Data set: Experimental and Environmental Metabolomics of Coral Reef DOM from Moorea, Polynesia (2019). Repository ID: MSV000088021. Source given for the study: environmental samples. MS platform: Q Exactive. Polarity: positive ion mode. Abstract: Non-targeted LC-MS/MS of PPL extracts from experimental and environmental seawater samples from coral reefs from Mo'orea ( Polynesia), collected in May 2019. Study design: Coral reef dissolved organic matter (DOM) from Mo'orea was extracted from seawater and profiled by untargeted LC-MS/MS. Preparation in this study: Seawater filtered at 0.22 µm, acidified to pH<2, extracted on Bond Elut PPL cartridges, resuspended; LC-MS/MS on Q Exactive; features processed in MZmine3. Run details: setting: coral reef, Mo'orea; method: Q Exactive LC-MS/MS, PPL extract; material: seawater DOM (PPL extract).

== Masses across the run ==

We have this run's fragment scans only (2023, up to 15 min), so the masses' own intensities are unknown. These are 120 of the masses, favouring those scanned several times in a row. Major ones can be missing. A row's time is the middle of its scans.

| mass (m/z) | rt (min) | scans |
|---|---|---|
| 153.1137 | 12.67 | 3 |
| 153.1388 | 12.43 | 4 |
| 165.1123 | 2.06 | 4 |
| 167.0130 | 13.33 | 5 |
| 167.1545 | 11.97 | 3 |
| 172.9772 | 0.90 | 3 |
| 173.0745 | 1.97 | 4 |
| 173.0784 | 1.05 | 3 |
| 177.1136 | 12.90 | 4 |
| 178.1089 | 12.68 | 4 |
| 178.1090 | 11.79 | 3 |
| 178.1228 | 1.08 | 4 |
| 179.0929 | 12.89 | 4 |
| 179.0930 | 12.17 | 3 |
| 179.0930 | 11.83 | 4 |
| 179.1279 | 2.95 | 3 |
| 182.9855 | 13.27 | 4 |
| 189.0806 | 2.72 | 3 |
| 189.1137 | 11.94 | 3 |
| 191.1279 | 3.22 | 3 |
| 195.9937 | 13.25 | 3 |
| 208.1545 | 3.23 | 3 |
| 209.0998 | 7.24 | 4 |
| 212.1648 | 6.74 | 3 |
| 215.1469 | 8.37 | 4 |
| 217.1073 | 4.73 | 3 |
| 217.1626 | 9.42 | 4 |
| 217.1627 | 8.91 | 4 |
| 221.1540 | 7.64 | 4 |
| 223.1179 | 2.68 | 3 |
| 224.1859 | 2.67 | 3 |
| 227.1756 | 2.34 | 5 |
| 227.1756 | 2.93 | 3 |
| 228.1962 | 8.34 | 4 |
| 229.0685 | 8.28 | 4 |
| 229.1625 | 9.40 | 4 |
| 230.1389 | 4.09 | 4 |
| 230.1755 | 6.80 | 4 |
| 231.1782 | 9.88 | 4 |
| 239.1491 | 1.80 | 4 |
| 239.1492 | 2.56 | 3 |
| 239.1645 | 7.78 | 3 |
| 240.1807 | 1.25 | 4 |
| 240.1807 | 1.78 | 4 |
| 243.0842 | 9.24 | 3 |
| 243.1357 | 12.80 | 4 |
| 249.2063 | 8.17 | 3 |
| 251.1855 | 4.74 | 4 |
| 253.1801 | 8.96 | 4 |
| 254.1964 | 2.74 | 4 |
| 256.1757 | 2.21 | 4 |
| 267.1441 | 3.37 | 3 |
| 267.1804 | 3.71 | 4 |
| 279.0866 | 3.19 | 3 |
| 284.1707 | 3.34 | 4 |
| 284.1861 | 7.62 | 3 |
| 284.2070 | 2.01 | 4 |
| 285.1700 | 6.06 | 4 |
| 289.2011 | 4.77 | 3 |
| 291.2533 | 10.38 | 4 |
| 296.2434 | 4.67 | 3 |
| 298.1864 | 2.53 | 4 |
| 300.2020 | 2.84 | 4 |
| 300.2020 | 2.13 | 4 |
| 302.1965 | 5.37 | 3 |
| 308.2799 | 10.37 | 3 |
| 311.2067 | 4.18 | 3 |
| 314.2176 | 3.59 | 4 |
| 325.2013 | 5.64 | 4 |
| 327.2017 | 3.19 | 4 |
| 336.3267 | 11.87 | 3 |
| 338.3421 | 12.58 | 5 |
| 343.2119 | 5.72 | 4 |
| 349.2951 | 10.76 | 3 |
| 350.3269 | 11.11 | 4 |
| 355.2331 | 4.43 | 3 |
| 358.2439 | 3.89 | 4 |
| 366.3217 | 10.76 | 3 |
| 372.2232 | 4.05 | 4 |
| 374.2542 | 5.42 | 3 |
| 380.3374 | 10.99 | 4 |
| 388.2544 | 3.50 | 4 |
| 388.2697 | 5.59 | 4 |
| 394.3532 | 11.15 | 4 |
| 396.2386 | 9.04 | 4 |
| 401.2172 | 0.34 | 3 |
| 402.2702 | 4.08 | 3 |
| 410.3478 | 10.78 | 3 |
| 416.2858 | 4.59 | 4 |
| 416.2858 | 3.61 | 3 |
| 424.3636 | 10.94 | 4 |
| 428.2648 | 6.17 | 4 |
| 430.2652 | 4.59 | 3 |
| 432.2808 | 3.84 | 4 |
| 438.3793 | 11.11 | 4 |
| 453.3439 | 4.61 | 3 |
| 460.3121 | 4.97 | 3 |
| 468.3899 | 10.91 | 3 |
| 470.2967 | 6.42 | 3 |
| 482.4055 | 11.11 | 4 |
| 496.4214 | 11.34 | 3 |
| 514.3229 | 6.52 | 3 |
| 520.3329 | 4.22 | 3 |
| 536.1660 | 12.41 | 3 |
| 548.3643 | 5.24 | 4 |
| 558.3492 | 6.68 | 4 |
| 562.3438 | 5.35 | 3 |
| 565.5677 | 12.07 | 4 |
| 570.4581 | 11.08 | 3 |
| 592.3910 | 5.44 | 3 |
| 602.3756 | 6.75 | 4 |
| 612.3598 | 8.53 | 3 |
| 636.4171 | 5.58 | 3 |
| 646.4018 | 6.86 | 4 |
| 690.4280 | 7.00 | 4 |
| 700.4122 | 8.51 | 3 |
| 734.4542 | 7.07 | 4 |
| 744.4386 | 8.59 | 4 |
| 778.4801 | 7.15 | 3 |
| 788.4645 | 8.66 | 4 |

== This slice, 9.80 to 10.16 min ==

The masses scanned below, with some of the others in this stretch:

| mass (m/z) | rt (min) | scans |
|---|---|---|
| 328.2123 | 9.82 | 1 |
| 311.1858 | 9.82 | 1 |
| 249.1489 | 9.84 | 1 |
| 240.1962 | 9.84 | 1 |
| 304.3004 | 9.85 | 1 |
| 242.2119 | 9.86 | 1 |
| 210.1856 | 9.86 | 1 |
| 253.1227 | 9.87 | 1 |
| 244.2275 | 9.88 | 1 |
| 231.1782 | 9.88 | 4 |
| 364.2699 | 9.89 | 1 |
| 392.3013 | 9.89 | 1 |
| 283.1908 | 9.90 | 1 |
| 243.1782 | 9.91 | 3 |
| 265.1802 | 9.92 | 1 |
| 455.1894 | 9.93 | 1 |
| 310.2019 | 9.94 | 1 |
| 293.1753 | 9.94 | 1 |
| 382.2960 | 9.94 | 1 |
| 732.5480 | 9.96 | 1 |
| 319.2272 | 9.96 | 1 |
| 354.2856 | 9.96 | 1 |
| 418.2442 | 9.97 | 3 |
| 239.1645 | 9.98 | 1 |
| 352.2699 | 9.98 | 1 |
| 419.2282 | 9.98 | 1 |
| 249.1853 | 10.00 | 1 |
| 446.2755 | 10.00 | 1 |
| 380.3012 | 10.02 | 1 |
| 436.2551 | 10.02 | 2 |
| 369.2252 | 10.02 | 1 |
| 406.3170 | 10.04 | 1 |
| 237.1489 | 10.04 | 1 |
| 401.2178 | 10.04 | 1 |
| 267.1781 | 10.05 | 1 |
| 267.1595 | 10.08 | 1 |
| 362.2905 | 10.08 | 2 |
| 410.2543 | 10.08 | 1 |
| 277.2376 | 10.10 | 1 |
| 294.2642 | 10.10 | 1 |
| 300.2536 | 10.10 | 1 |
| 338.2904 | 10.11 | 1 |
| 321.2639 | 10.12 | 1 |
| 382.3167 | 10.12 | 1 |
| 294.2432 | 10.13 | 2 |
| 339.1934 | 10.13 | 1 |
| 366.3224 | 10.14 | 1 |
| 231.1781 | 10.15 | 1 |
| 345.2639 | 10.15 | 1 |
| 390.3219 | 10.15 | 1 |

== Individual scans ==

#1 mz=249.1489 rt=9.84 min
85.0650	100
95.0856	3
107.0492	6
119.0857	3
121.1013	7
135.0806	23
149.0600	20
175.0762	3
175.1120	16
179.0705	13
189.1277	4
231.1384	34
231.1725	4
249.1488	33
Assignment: Composition C15H21O3+; not identified further. Estimated probability 1.00.
Peaks: 249.1488: C15H21O3+ precursor | 231.1384: C15H19O2+ (loss of H2O) | 179.0705: C10H11O3+ (loss of C5H10) | 175.1120: C12H15O+ (loss of C3H6O2) | 149.0600: C9H9O2+ | 135.0806: C9H11O+ | 121.1013: C9H13+ | 107.0492: C7H7O+ | 85.0650: C5H9O+

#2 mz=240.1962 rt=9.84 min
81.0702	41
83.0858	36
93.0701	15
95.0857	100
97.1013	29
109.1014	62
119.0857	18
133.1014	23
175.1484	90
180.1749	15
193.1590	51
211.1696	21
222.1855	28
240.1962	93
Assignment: Composition C14H26NO2+; not identified further. Estimated probability 1.00.
Peaks: 240.1962: C14H26NO2+ precursor | 222.1855: C14H24NO+ (loss of H2O) | 211.1696: C13H23O2+ (loss of CH3N) | 193.1590: C13H21O+ (loss of CH5NO) | 180.1749: C12H22N+ (loss of C2H4O2) | 175.1484: C13H19+ | 119.0857: C9H11+ | 109.1014: C8H13+ | 97.1013: C7H13+ | 95.0857: C7H11+ | 93.0701: C7H9+ | 83.0858: C6H11+ | 81.0702: C6H9+

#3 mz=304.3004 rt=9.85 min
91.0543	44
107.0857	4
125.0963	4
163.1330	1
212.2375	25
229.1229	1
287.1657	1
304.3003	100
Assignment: [M]+ of C21H38N: Benzododecinium, CCCCCCCCCCCC[N+](C)(C)Cc1ccccc1, or an isomer much like it. Estimated probability 0.96. Likely class: Benzene and substituted derivatives.
Peaks: 304.3003: C21H38N+ precursor | 212.2375: C14H30N+ (loss of C7H8) | 107.0857: C8H11+ | 91.0543: C7H7+

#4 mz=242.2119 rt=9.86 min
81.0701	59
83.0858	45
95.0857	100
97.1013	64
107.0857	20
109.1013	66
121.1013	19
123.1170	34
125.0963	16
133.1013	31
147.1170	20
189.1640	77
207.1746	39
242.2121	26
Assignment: Composition C14H28NO2+; not identified further. Estimated probability 1.00.
Peaks: 242.2121: C14H28NO2+ precursor | 207.1746: C14H23O+ (loss of H2O + NH3) | 189.1640: C14H21+ (loss of 2 H2O + NH3) | 147.1170: C11H15+ | 133.1013: C10H13+ | 125.0963: C8H13O+ | 123.1170: C9H15+ | 121.1013: C9H13+ | 109.1013: C8H13+ | 107.0857: C8H11+ | 97.1013: C7H13+ | 95.0857: C7H11+ | 83.0858: C6H11+ | 81.0701: C6H9+

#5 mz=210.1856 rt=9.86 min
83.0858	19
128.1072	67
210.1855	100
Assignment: Likely formula C13H23NO ([M+H]+, ion C13H24NO+). Estimated probability 0.91.
Peaks: 210.1855: C13H24NO+ precursor | 128.1072: C7H14NO+ (loss of C6H10) | 83.0858: C6H11+

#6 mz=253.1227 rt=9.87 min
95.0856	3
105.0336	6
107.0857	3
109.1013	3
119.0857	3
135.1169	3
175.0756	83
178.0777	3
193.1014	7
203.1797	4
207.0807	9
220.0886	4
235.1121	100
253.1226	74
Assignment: Likely formula C17H16O2 ([M+H]+, ion C17H17O2+). Estimated probability 0.98.
Peaks: 253.1226: C17H17O2+ precursor | 235.1121: C17H15O+ (loss of H2O) | 207.0807: C15H11O+ (loss of C2H6O) | 193.1014: C15H13+ (loss of C2H4O2) | 175.0756: C11H11O2+ (loss of C6H6) | 105.0336: C7H5O+

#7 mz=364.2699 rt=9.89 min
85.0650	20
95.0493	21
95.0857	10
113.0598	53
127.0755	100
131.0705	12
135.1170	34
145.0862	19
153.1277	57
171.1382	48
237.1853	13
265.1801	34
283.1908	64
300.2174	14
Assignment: Likely formula C18H34O6 ([M+NH4]+, ion C18H38NO6+). Estimated probability 0.98.
Peaks: 300.2174: C16H30NO4+ | 283.1908: C16H27O4+ | 265.1801: C16H25O3+ | 237.1853: C15H25O2+ | 171.1382: C10H19O2+ | 153.1277: C10H17O+ | 145.0862: C7H13O3+ | 135.1170: C10H15+ | 131.0705: C6H11O3+ | 127.0755: C7H11O2+ | 113.0598: C6H9O2+ | 95.0857: C7H11+ | 95.0493: C6H7O+ | 85.0650: C5H9O+

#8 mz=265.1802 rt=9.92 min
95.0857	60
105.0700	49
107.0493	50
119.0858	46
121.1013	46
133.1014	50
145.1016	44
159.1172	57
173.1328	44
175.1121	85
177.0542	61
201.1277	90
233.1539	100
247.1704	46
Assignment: Composition C16H25O3+; not identified further. Estimated probability 1.00.
Peaks: 247.1704: C16H23O2+ (loss of H2O) | 233.1539: C15H21O2+ (loss of CH4O) | 201.1277: C14H17O+ | 175.1121: C12H15O+ (loss of C4H10O2) | 173.1328: C13H17+ (loss of C3H8O3) | 159.1172: C12H15+ | 145.1016: C11H13+ | 133.1014: C10H13+ | 121.1013: C9H13+ | 119.0858: C9H11+ | 107.0493: C7H7O+ | 105.0700: C8H9+ | 95.0857: C7H11+

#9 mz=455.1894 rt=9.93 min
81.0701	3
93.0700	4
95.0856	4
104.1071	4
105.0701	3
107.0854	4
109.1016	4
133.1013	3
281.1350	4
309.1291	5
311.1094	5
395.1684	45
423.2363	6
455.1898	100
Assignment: Likely formula C20H32O10 ([M+Na]+, ion C20H32NaO10+). Estimated probability 0.75.
Peaks: 455.1898: C20H32NaO10+ precursor | 395.1684: C18H28NaO8+ (loss of C2H4O2) | 133.1013: C10H13+ | 109.1016: C8H13+ | 107.0854: C8H11+ | 105.0701: C8H9+ | 95.0856: C7H11+ | 93.0700: C7H9+ | 81.0701: C6H9+

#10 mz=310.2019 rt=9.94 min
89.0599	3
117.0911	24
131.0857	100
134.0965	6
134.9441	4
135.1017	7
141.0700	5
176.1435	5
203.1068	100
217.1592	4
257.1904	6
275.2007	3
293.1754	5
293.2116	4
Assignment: Likely formula C17H24O4 ([M+NH4]+, ion C17H28NO4+). Estimated probability 0.91.
Peaks: 293.1754: C17H25O4+ (loss of NH3) | 217.1592: C15H21O+ (loss of C2H7NO3) | 176.1435: C12H18N+ | 141.0700: C11H9+ | 135.1017: C6H15O3+ | 131.0857: C10H11+ | 117.0911: C6H13O2+

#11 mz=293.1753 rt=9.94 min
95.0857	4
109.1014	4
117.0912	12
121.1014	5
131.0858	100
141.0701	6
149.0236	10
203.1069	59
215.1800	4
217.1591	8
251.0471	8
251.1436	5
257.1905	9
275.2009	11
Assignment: Appears at about the same time as scan 10, and together they fit one molecule, C17H24O4, as [M+NH4]+ there and [M+H]+ here. So this ion is probably C17H25O4+.
Peaks: 217.1591: C15H21O+ (loss of C2H4O3) | 215.1800: C16H23+ (loss of CH2O4) | 203.1069: C13H15O2+ (loss of C4H10O2) | 149.0236: C8H5O3+ | 141.0701: C11H9+ | 131.0858: C10H11+ | 121.1014: C9H13+ | 117.0912: C6H13O2+ | 109.1014: C8H13+ | 95.0857: C7H11+

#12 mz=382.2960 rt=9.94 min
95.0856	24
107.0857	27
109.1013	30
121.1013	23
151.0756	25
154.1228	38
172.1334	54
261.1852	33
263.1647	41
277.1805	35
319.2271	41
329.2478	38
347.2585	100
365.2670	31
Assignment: Losses from the precursor: H2O + NH3 to 347.2585. Formula candidates: C22H40NO4+, score 0.78. Under C22H40NO4+: assigned ions: 347.2585 C22H35O3+, 329.2478 C22H33O2+, 319.2271 C20H31O3+, 172.1334 C9H18NO2+, 154.1228 C9H16NO+, 151.0756 C9H11O2+, 121.1013 C9H13+, 109.1013 C8H13+, 107.0857 C8H11+, 95.0856 C7H11+. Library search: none.

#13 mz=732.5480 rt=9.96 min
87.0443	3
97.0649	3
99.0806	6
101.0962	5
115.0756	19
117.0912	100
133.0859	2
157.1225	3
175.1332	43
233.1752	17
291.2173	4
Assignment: [M+NH4]+ of C36H74O13, probably PPG (12), CC(O)COC(C)COC(C)COC(C)COC(C)COC(C)COC(C)COC(C)COC(C)COC(C)COC(C)COC(C)CO. Estimated probability 0.89. Likely class: Organooxygen compounds.
Peaks: 233.1752: C12H25O4+ | 175.1332: C9H19O3+ | 117.0912: C6H13O2+ | 115.0756: C6H11O2+ | 101.0962: C6H13O+ | 99.0806: C6H11O+
Candidates for C36H74O13 [M+NH4]+, with the chance of each: PPG (12), CC(O)COC(C)COC(C)COC(C)COC(C)COC(C)COC(C)COC(C)COC(C)COC(C)COC(C)COC(C)CO (0.89) | none of these (0.11)

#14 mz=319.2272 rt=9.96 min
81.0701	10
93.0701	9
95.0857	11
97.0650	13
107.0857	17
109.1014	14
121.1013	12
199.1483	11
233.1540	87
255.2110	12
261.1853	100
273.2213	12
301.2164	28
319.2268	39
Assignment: Composition C20H31O3+; not identified further. Estimated probability 1.00.
Peaks: 319.2268: C20H31O3+ precursor | 301.2164: C20H29O2+ (loss of H2O) | 273.2213: C19H29O+ (loss of CH2O2) | 261.1853: C17H25O2+ (loss of C3H6O) | 255.2110: C19H27+ (loss of CH2O2 + H2O) | 233.1540: C15H21O2+ (loss of C5H10O) | 199.1483: C15H19+ | 121.1013: C9H13+ | 109.1014: C8H13+ | 107.0857: C8H11+ | 97.0650: C6H9O+ | 95.0857: C7H11+ | 93.0701: C7H9+ | 81.0701: C6H9+

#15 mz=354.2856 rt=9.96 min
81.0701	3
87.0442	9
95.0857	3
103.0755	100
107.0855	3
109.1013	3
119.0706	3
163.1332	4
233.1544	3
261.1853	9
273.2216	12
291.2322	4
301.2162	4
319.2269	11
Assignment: Likely formula C17H36O6 ([M+NH4]+, ion C17H40NO6+). A better scan would help confirm this. Estimated probability 0.83.
Peaks: 103.0755: C5H11O2+ | 87.0442: C4H7O2+
Candidates for C17H36O6 [M+NH4]+, with the chance of each: CCCCOCCOCCOCOCCOCCOCCCC (0.39) | CC(C)COCCOCCOCOCCOCCOCC(C)C (0.10) | none of these (0.51)

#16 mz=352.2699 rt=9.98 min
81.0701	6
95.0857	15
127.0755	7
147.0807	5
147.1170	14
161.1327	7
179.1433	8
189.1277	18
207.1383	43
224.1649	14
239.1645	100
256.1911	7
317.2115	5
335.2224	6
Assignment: Tentative composition C17H38NO6+. Another ion of the same compound would help confirm this. Estimated probability 0.72.
Peaks: 256.1911: C14H26NO3+ | 239.1645: C14H23O3+ | 189.1277: C13H17O+ | 179.1433: C12H19O+ | 161.1327: C12H17+ | 147.1170: C11H15+ | 147.0807: C10H11O+ | 127.0755: C7H11O2+ | 95.0857: C7H11+ | 81.0701: C6H9+

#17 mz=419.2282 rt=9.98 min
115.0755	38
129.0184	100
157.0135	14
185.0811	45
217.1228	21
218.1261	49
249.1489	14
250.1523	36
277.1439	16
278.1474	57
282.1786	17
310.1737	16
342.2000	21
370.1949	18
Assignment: Tentative composition C20H35O9+. A better scan would help confirm this. Some main peaks are unassigned, so the spectrum may be mixed.

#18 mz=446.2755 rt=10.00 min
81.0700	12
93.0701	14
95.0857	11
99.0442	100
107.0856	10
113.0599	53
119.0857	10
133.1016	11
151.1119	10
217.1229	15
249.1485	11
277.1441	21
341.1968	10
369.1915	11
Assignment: Tentative composition C22H40NO8+. Estimated probability 0.75.
Peaks: 369.1915: C19H29O7+ | 341.1968: C18H29O6+ | 217.1229: C14H17O2+ | 151.1119: C10H15O+ | 133.1016: C10H13+ | 119.0857: C9H11+ | 113.0599: C6H9O2+ | 107.0856: C8H11+ | 99.0442: C5H7O2+ | 95.0857: C7H11+ | 93.0701: C7H9+ | 81.0700: C6H9+

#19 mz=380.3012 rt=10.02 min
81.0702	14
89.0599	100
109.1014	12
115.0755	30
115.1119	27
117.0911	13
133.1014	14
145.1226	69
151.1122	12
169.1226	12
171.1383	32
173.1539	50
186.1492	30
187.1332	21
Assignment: Tentative composition C19H42NO6+. Estimated probability 0.51.
Peaks: 187.1332: C10H19O3+ | 186.1492: C10H20NO2+ | 173.1539: C10H21O2+ | 171.1383: C10H19O2+ | 169.1226: C10H17O2+ | 151.1122: C10H15O+ | 145.1226: C8H17O2+ | 133.1014: C10H13+ | 117.0911: C6H13O2+ | 115.1119: C7H15O+ | 115.0755: C6H11O2+ | 109.1014: C8H13+ | 89.0599: C4H9O2+ | 81.0702: C6H9+

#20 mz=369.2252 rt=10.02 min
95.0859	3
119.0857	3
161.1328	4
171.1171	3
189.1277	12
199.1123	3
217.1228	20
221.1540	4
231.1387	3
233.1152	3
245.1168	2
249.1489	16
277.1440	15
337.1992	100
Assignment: Losses from the precursor: CH4O to 337.1992. No formula scored well. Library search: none.

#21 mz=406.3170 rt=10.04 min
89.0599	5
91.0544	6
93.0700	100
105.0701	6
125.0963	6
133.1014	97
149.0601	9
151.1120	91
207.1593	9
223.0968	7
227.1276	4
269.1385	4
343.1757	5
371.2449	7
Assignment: Tentative composition C21H44NO6+. The call may need more than this one scan. Estimated probability 0.56.
Peaks: 207.1593: C10H23O4+ | 151.1120: C10H15O+ | 149.0601: C9H9O2+ | 133.1014: C10H13+ | 125.0963: C8H13O+ | 105.0701: C8H9+ | 93.0700: C7H9+ | 91.0544: C7H7+

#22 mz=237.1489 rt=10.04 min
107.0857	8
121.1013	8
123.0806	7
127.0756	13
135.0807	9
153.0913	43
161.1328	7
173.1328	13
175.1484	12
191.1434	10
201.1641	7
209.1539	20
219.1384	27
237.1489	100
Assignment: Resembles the [M+H]+ spectrum of Terrecyclic Acid (C=C1C(=O)CC2C3CCC(C(=O)O)C12CC3(C)C, m/z 249.1485); the precursor differs by -C. Ion C14H21O3+, neutral C14H20O3. The scaffold is a hypothesis.
Peaks: 237.1489: C14H21O3+ precursor | 219.1384: C14H19O2+ (loss of H2O) | 209.1539: C13H21O2+ (loss of CO) | 191.1434: C13H19O+ (loss of CH2O2) | 175.1484: C13H19+ (loss of CH2O3) | 173.1328: C13H17+ (loss of CH2O2 + H2O) | 161.1328: C12H17+ (loss of C2H4O3) | 153.0913: C9H13O2+ (loss of C5H8O) | 135.0807: C9H11O+ | 123.0806: C8H11O+ | 121.1013: C9H13+ | 107.0857: C8H11+

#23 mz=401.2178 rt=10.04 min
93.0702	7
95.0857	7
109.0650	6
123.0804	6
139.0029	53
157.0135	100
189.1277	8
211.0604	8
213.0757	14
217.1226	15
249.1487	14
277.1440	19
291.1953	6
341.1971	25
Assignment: Likely formula C20H32O8 ([M+H]+, ion C20H33O8+). Estimated probability 0.82.
Peaks: 341.1971: C18H29O6+ (loss of C2H4O2) | 291.1953: C18H27O3+ | 249.1487: C15H21O3+ | 217.1226: C14H17O2+ | 213.0757: C10H13O5+ | 211.0604: C10H11O5+ | 189.1277: C13H17O+ | 157.0135: C6H5O5+ | 123.0804: C8H11O+ | 109.0650: C7H9O+ | 95.0857: C7H11+ | 93.0702: C7H9+

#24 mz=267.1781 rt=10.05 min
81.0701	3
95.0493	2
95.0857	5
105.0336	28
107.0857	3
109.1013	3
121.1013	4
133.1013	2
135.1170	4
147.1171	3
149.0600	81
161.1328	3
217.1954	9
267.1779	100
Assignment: Tentative composition C16H27OS+. A better scan would help confirm this.

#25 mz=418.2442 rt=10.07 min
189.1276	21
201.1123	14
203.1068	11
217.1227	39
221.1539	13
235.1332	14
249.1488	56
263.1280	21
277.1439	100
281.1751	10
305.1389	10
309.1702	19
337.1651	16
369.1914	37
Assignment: Likely formula C20H32O8 ([M+NH4]+, ion C20H36NO8+). Some main peaks are unassigned, so the spectrum may be mixed.

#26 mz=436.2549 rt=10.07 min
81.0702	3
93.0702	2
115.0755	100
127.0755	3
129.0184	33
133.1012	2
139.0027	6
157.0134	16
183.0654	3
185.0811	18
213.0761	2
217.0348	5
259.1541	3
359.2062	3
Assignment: Tentatively CCCCOC(=O)COC(=O)CC(O)(CC(=O)OCCCC)C(=O)OCCCC or a related isomer (C20H34O9, [M+NH4]+). Estimated probability 0.52. Likely class: Carboxylic acids and derivatives.
Peaks: 217.0348: C8H9O7+ | 185.0811: C9H13O4+ | 157.0134: C6H5O5+ | 129.0184: C5H5O4+ | 115.0755: C6H11O2+

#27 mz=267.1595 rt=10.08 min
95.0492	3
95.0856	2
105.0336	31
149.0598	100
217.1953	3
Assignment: Tentatively 2-(2-butoxyethoxy)ethyl benzoate, CCCCOCCOCCOC(=O)c1ccccc1 (C15H22O4, [M+H]+). Estimated probability 0.70. Likely class: Benzene and substituted derivatives.
Peaks: 149.0598: C9H9O2+ | 105.0336: C7H5O+
Candidates for C15H22O4 [M+H]+, with the chance of each: 2-(2-butoxyethoxy)ethyl benzoate, CCCCOCCOCCOC(=O)c1ccccc1 (0.70) | none of these (0.30)

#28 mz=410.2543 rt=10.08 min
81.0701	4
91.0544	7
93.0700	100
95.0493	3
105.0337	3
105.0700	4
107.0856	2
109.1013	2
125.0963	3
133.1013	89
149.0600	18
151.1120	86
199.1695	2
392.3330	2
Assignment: Likely formula C22H32O6 ([M+NH4]+, ion C22H36NO6+). Estimated probability 0.87.
Peaks: 151.1120: C10H15O+ | 149.0600: C9H9O2+ | 133.1013: C10H13+ | 105.0700: C8H9+ | 93.0700: C7H9+ | 91.0544: C7H7+

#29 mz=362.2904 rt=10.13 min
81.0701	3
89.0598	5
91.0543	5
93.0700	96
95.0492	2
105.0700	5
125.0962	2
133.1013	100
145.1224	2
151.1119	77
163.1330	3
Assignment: Likely formula C19H36O5 ([M+NH4]+, ion C19H40NO5+). Estimated probability 0.75.
Peaks: 151.1119: C10H15O+ | 133.1013: C10H13+ | 105.0700: C8H9+ | 93.0700: C7H9+ | 91.0543: C7H7+

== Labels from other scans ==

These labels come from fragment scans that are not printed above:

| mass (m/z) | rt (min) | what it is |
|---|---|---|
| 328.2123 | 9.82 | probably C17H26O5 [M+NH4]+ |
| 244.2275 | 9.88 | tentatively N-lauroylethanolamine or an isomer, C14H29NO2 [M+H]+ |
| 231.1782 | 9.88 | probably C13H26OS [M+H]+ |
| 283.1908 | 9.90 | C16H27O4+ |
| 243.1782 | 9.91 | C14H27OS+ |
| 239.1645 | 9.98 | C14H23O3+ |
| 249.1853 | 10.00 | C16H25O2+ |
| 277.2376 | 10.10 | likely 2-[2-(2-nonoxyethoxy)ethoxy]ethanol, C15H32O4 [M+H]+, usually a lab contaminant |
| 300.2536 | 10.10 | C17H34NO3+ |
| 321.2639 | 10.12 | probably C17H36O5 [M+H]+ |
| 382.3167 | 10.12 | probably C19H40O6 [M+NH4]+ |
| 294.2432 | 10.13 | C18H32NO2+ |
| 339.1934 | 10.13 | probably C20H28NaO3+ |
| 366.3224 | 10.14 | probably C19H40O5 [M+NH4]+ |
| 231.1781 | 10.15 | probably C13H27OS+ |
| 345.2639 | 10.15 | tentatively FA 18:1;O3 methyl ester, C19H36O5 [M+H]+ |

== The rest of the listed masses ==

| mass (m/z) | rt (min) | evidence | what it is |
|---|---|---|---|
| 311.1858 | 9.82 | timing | probably [M+H]+ of the molecule that gives 328.2123 (C17H26O5) |
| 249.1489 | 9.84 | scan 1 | C15H21O3+ |
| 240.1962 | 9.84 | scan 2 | C14H26NO2+ |
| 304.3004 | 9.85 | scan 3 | Benzododecinium or an isomer, C21H38N [M]+, usually a lab contaminant |
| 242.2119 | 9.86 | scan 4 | C14H28NO2+ |
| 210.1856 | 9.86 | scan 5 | probably C13H23NO [M+H]+ |
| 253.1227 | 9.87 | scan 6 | probably C17H16O2 [M+H]+ |
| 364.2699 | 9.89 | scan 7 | probably C18H34O6 [M+NH4]+ |
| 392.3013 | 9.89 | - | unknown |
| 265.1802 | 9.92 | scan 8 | C16H25O3+ |
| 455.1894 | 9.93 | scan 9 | probably C20H32O10 [M+Na]+ |
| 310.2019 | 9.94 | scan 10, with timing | probably [M+NH4]+ of the molecule that gives 293.1753 (C17H24O4) |
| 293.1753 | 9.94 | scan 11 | probably C17H24O4 [M+H]+ |
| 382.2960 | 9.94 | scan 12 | unknown |
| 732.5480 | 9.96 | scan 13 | likely PPG (12), C36H74O13 [M+NH4]+, usually a lab contaminant |
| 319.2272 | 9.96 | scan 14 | C20H31O3+ |
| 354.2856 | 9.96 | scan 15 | probably C17H36O6 [M+NH4]+ |
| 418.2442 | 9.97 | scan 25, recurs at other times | probably C20H32O8 [M+NH4]+ (the spectrum may be mixed) (perhaps background, or a peak's tail) |
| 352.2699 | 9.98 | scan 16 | tentatively C17H38NO6+ |
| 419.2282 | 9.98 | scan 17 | tentatively C20H35O9+ (the spectrum may be mixed) |
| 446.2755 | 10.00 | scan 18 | tentatively C22H40NO8+ |
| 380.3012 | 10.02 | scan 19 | tentatively C19H42NO6+ |
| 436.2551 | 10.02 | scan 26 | tentatively CCCCOC(=O)COC(=O)CC(O)(CC(=O)OCCCC)C(=O)OCCCC or an isomer, C20H34O9 [M+NH4]+, usually a lab contaminant |
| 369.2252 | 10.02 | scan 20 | unknown |
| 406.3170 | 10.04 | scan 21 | tentatively C21H44NO6+ |
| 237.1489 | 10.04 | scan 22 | probably C14H20O3 [M+H]+ |
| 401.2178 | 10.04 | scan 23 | probably C20H32O8 [M+H]+ |
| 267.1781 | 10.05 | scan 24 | tentatively C16H27OS+ |
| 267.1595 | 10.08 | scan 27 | tentatively 2-(2-butoxyethoxy)ethyl benzoate, C15H22O4 [M+H]+, usually a lab contaminant |
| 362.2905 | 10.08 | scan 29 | probably C19H36O5 [M+NH4]+ |
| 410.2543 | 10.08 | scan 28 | probably C22H32O6 [M+NH4]+ |
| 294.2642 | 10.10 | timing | probably [M+NH4]+ of the molecule that gives 277.2376 (likely 2-[2-(2-nonoxyethoxy)ethoxy]ethanol), usually a lab contaminant |
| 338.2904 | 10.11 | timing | probably [M+NH4]+ of the molecule that gives 321.2639 (C17H36O5) |
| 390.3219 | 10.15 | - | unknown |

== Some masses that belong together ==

- At 9.82 min, 2 masses probably come from one molecule, C17H26O5: 328.2123 [M+NH4]+ and 311.1858 [M+H]+.
- At 9.94 min, 2 masses probably come from one molecule, C17H24O4: 293.1753 [M+H]+ and 310.2019 [M+NH4]+.
- At 10.10 min, 2 masses probably come from one molecule, likely 2-[2-(2-nonoxyethoxy)ethoxy]ethanol (C15H32O4), usually a lab contaminant: 277.2376 [M+H]+ and 294.2642 [M+NH4]+.
- At 10.12 min, 2 masses probably come from one molecule, C17H36O5: 321.2639 [M+H]+ and 338.2904 [M+NH4]+.